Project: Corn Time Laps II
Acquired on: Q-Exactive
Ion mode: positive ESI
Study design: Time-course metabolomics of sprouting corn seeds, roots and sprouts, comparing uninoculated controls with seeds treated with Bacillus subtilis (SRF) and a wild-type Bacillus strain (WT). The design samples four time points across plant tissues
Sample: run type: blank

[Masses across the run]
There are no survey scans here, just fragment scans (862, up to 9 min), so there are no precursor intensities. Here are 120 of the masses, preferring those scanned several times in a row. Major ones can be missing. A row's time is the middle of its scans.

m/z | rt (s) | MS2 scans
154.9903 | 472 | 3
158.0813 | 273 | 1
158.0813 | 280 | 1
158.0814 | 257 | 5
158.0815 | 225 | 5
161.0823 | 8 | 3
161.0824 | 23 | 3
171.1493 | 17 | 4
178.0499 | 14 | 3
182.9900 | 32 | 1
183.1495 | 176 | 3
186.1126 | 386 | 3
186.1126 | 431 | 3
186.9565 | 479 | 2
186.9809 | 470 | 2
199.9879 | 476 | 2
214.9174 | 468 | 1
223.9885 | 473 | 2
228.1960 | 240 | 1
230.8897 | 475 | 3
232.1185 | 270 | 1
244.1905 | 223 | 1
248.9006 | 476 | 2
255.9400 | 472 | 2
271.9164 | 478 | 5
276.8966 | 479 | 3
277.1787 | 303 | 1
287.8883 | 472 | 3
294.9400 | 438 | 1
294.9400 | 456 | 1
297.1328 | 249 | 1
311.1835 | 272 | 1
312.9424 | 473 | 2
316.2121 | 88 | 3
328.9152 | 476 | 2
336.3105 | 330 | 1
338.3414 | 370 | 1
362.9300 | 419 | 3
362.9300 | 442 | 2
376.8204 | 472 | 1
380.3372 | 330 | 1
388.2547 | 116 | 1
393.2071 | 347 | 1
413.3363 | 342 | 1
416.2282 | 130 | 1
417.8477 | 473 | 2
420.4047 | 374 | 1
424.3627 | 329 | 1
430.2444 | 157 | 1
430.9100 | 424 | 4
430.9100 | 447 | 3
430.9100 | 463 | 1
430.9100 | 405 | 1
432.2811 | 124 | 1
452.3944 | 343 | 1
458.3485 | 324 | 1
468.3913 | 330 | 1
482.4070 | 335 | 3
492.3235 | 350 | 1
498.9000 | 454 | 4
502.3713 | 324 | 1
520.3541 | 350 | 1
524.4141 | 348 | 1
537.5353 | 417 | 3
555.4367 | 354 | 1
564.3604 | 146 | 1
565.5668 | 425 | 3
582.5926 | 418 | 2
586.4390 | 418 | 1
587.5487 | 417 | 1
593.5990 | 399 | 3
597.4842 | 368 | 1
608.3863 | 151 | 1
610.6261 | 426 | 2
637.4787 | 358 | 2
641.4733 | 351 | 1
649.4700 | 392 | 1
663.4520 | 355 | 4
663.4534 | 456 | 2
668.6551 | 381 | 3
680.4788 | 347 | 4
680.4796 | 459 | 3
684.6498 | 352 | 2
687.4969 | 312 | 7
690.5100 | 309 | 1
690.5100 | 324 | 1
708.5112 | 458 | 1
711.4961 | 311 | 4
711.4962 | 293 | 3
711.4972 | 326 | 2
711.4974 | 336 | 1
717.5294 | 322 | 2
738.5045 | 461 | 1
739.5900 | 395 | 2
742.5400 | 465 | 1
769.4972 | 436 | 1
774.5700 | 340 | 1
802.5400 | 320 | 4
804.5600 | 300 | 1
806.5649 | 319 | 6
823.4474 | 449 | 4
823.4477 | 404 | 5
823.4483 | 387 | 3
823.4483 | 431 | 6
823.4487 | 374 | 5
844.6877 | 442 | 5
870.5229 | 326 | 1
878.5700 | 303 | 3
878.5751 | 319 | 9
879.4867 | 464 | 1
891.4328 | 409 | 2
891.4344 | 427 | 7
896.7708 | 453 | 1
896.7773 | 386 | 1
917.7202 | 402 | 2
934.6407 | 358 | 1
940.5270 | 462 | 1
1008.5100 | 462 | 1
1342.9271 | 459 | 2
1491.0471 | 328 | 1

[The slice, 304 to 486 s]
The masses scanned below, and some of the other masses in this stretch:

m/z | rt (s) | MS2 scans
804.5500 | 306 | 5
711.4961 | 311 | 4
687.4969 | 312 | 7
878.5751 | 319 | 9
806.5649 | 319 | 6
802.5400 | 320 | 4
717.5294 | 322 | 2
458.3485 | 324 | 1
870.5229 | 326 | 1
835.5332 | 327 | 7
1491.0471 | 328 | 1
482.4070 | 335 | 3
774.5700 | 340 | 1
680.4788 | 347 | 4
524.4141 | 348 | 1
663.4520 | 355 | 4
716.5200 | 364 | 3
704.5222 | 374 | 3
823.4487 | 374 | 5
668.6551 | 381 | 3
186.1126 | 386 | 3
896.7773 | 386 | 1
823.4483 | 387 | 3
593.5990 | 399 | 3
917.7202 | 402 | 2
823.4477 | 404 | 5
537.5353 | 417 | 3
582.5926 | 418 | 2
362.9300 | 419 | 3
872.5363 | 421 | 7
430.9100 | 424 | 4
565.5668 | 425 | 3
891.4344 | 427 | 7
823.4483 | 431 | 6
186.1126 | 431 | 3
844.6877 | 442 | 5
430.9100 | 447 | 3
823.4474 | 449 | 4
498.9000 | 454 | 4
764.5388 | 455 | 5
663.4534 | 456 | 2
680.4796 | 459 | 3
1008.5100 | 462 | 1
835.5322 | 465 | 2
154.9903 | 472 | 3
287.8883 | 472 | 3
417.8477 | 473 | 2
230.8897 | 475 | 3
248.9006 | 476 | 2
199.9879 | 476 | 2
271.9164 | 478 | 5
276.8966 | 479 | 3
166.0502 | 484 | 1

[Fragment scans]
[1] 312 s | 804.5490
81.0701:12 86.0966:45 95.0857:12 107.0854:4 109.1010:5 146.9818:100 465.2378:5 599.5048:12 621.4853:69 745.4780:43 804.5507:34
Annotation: A weak lead: PC 36:4, C44H80NO8P, [M+Na]+. Estimated probability 0.59.
Peak formulas, by exact mass:
804.5507: C44H80NNaO8P+ (precursor)
745.4780: C41H71NaO8P+
599.5048: C39H67O4+
146.9818: C2H5NaO4P+
109.1010: C8H13+
107.0854: C8H11+
95.0857: C7H11+
86.0966: C5H12N+
81.0701: C6H9+

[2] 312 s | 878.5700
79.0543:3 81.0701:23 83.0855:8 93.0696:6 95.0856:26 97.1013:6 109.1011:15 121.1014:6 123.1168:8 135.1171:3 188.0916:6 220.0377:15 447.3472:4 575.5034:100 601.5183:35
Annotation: Lipid: PI 36:3 (C45H81O13P, [M+NH4]+).
Peak formulas, by exact mass:
601.5183: C39H69O4+
575.5034: C37H67O4+
220.0377: C7H11NO5P+
188.0916: C8H14NO4+
123.1168: C9H15+
121.1014: C9H13+
109.1011: C8H13+
97.1013: C7H13+
95.0856: C7H11+
93.0696: C7H9+
83.0855: C6H11+
81.0701: C6H9+

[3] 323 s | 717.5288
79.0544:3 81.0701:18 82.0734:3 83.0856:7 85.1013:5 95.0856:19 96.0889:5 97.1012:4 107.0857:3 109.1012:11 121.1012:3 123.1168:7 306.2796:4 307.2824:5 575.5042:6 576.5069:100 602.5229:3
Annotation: Tentative composition C39H75NO8P+. The selected precursor is its M+1 isotope peak.

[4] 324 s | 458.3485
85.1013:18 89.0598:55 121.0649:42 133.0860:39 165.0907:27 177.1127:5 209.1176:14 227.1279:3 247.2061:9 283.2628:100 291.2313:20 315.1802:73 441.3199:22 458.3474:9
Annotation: C25H48NO6+; most likely C25H44O6 as [M+NH4]+. No structure assigned. Estimated probability 0.96. Class: Benzene and substituted derivatives.
Possible structures for C25H44O6 [M+NH4]+ (probability):
CCCCCCC(C)(C)c1ccc(OCCOCCOCCOCCOCCO)cc1: 0.28
CCCCCCCCCc1ccc(OCCOCCOCCOCCOCCO)cc1: 0.14
not listed: 0.58
Peak formulas, by exact mass:
458.3474: C25H48NO6+ (precursor)
441.3199: C25H45O6+
315.1802: C16H27O6+
283.2628: C18H35O2+
247.2061: C17H27O+
209.1176: C12H17O3+
165.0907: C10H13O2+
121.0649: C8H9O+
85.1013: C6H13+

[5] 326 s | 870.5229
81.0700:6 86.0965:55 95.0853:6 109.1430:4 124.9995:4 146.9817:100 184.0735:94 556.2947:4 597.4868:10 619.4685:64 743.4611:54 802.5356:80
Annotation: By mass alone: 95.0853 C7H11+, 86.0965 C5H12N+, 81.0700 C6H9+. No confident formula. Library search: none.

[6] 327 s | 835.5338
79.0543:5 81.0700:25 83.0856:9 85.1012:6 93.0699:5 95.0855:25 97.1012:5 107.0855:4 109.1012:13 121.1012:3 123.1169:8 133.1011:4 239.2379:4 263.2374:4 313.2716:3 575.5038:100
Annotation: C43H80O13P+; most likely C43H79O13P as [M+H]+. No structure assigned. Estimated probability 0.98. Class: Glycerophospholipids.
Peak formulas, by exact mass:
575.5038: C37H67O4+
123.1169: C9H15+
109.1012: C8H13+
107.0855: C8H11+
97.1012: C7H13+
95.0855: C7H11+
93.0699: C7H9+
85.1012: C6H13+
83.0856: C6H11+
81.0700: C6H9+
79.0543: C6H7+

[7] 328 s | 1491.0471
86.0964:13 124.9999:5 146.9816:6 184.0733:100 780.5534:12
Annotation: A weak lead: PA 39:5, C42H73O8P, [2M+NH4]+. This ion alone may not settle the call. Estimated probability 0.67.
Peak formulas, by exact mass:
184.0733: C5H15NO4P+
124.9999: C2H6O4P+
86.0964: C5H12N+

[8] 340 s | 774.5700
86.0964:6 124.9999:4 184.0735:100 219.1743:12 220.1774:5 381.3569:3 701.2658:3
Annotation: C42H81NO9P+; most likely C42H80NO9P as [M+H]+. No structure assigned. Estimated probability 0.83. Class: Glycerophospholipids.
Peak formulas, by exact mass:
219.1743: C15H23O+
184.0735: C5H15NO4P+
124.9999: C2H6O4P+
86.0964: C5H12N+

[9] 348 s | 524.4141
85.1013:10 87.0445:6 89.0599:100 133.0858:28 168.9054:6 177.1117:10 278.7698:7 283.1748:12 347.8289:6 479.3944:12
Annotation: C27H58NO8+; most likely C27H54O8 as [M+NH4]+. No structure assigned. Estimated probability 0.74.
Peak formulas, by exact mass:
479.3944: C26H55O7+
283.1748: C12H27O7+
87.0445: C4H7O2+
85.1013: C6H13+

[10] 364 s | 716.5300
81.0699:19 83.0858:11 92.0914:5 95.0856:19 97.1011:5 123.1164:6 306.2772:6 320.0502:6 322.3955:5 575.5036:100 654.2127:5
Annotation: Tentative formulas, best first: C39H74NO10+, score 0.79. Assuming C39H74NO10+: peaks explained: 575.5036 C37H67O4+, 123.1164 C9H15+, 97.1011 C7H13+, 95.0856 C7H11+, 83.0858 C6H11+, 81.0699 C6H9+. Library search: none.

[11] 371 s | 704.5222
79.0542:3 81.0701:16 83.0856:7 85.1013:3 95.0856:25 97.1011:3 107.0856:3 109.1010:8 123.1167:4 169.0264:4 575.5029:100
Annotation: The ion is C38H75NO8P+. Estimated probability 1.00. Class: Glycerophospholipids.
Peak formulas, by exact mass:
575.5029: C37H67O4+
109.1010: C8H13+
95.0856: C7H11+
83.0856: C6H11+
81.0701: C6H9+

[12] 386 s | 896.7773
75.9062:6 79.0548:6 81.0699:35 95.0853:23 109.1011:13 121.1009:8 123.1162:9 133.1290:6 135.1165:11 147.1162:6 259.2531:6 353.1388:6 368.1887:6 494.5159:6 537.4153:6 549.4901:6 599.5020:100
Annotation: By mass alone: 147.1162 C11H15+, 135.1165 C10H15+, 123.1162 C9H15+, 121.1009 C9H13+, 109.1011 C8H13+, 95.0853 C7H11+, 81.0699 C6H9+, 79.0548 C6H7+. No confident formula. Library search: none.

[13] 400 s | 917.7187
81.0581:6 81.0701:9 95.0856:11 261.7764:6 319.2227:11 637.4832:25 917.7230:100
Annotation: Tentative composition C57H98NaO7+.
Peak formulas, by exact mass:
917.7230: C57H98NaO7+ (precursor)
319.2227: C18H32NaO3+
95.0856: C7H11+
81.0701: C6H9+

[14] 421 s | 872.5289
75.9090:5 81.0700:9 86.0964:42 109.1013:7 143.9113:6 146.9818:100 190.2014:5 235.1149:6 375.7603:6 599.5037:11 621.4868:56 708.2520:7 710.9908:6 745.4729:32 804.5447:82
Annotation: By mass alone: 109.1013 C8H13+, 86.0964 C5H12N+, 81.0700 C6H9+. No confident formula. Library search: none.

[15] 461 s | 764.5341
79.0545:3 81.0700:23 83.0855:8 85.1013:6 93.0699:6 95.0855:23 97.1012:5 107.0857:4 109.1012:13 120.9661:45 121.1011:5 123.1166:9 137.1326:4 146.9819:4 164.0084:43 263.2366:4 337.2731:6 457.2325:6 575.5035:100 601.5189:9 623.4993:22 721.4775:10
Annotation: By mass alone: 123.1166 C9H15+, 109.1012 C8H13+, 97.1012 C7H13+, 95.0855 C7H11+, 93.0699 C7H9+, 85.1013 C6H13+, 83.0855 C6H11+, 81.0700 C6H9+. No confident formula. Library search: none.

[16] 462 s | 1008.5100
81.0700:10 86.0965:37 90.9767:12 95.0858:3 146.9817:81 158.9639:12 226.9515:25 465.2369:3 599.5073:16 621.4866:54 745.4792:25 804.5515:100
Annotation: By mass alone: 86.0965 C5H12N+, 81.0700 C6H9+. No confident formula. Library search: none.

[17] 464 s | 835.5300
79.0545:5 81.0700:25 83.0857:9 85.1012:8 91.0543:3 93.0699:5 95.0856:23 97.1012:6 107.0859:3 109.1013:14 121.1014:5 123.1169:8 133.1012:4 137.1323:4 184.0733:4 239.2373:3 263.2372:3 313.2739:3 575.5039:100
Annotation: C43H80O13P+; most likely C43H79O13P as [M+H]+. No structure assigned. Estimated probability 0.98. Class: Glycerophospholipids.
Peak formulas, by exact mass:
575.5039: C37H67O4+
137.1323: C10H17+
123.1169: C9H15+
121.1014: C9H13+
109.1013: C8H13+
97.1012: C7H13+
95.0856: C7H11+
93.0699: C7H9+
85.1012: C6H13+
83.0857: C6H11+
81.0700: C6H9+
79.0545: C6H7+

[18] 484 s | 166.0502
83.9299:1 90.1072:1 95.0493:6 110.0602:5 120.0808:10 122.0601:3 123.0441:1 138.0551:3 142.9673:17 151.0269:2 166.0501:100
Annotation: C8H8NO3+; most likely C8H7NO3 as [M+H]+. No structure assigned.

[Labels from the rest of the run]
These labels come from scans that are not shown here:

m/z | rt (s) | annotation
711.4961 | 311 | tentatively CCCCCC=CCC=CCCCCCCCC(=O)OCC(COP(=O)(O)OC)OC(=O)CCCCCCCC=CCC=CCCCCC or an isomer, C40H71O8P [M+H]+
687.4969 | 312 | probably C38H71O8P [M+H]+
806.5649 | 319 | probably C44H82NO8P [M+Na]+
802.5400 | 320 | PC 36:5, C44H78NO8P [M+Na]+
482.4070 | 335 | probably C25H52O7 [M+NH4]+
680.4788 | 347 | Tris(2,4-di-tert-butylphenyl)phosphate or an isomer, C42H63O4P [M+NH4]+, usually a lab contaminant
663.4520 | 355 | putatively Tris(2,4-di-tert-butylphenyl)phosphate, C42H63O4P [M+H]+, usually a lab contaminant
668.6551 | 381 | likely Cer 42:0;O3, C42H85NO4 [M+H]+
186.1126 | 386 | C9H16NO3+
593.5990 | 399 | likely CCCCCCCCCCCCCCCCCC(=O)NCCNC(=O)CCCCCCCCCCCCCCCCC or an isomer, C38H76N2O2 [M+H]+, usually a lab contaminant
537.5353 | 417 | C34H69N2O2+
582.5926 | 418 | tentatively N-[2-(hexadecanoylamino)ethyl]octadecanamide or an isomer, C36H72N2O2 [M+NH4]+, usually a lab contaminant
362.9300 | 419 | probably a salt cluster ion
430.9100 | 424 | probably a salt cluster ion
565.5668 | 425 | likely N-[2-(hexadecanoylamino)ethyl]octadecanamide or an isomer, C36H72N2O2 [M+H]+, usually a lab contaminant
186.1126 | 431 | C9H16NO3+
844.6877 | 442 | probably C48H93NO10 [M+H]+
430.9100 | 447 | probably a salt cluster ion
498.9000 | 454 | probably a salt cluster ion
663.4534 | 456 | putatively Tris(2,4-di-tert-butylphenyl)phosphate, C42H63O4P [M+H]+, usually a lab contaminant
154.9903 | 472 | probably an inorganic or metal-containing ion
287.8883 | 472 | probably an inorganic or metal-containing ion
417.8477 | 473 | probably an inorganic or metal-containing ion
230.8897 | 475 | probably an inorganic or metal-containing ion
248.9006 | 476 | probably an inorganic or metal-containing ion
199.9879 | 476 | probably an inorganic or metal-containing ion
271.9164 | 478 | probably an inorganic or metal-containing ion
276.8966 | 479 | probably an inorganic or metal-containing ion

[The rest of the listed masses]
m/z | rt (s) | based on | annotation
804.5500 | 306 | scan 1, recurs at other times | tentatively PC 36:4, C44H80NO8P [M+Na]+ (perhaps background, or a peak's tail)
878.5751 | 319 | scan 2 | PI 36:3, C45H81O13P [M+NH4]+
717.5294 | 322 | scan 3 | perhaps an isotope peak of C39H75NO8P+
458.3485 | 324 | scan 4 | probably C25H44O6 [M+NH4]+
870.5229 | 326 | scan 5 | no label
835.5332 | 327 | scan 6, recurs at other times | probably C43H79O13P [M+H]+ (perhaps background, or a peak's tail)
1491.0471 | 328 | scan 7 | tentatively PA 39:5, C42H73O8P [2M+NH4]+
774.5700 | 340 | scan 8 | probably C42H80NO9P [M+H]+
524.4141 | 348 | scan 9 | probably C27H54O8 [M+NH4]+
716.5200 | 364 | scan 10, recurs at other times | no label (perhaps background, or a peak's tail)
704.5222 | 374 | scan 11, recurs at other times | C38H75NO8P+ (perhaps background, or a peak's tail)
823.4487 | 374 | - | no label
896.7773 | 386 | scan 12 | no label
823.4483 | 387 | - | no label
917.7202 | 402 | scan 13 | tentatively C57H98NaO7+
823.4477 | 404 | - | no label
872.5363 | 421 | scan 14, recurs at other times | no label (perhaps background, or a peak's tail)
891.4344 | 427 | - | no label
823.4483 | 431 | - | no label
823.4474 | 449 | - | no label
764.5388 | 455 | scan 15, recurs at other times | no label (perhaps background, or a peak's tail)
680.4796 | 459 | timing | probably [M+NH4]+ of the molecule that gives 663.4534 (putatively Tris(2,4-di-tert-butylphenyl)phosphate), usually a lab contaminant
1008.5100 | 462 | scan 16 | no label
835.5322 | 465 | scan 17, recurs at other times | probably C43H79O13P [M+H]+ (perhaps background, or a peak's tail)
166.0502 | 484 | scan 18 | probably C8H7NO3 [M+H]+

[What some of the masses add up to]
- At 456 s, 2 masses probably come from one molecule, putatively Tris(2,4-di-tert-butylphenyl)phosphate (C42H63O4P), usually a lab contaminant: 663.4534 [M+H]+ and 680.4796 [M+NH4]+.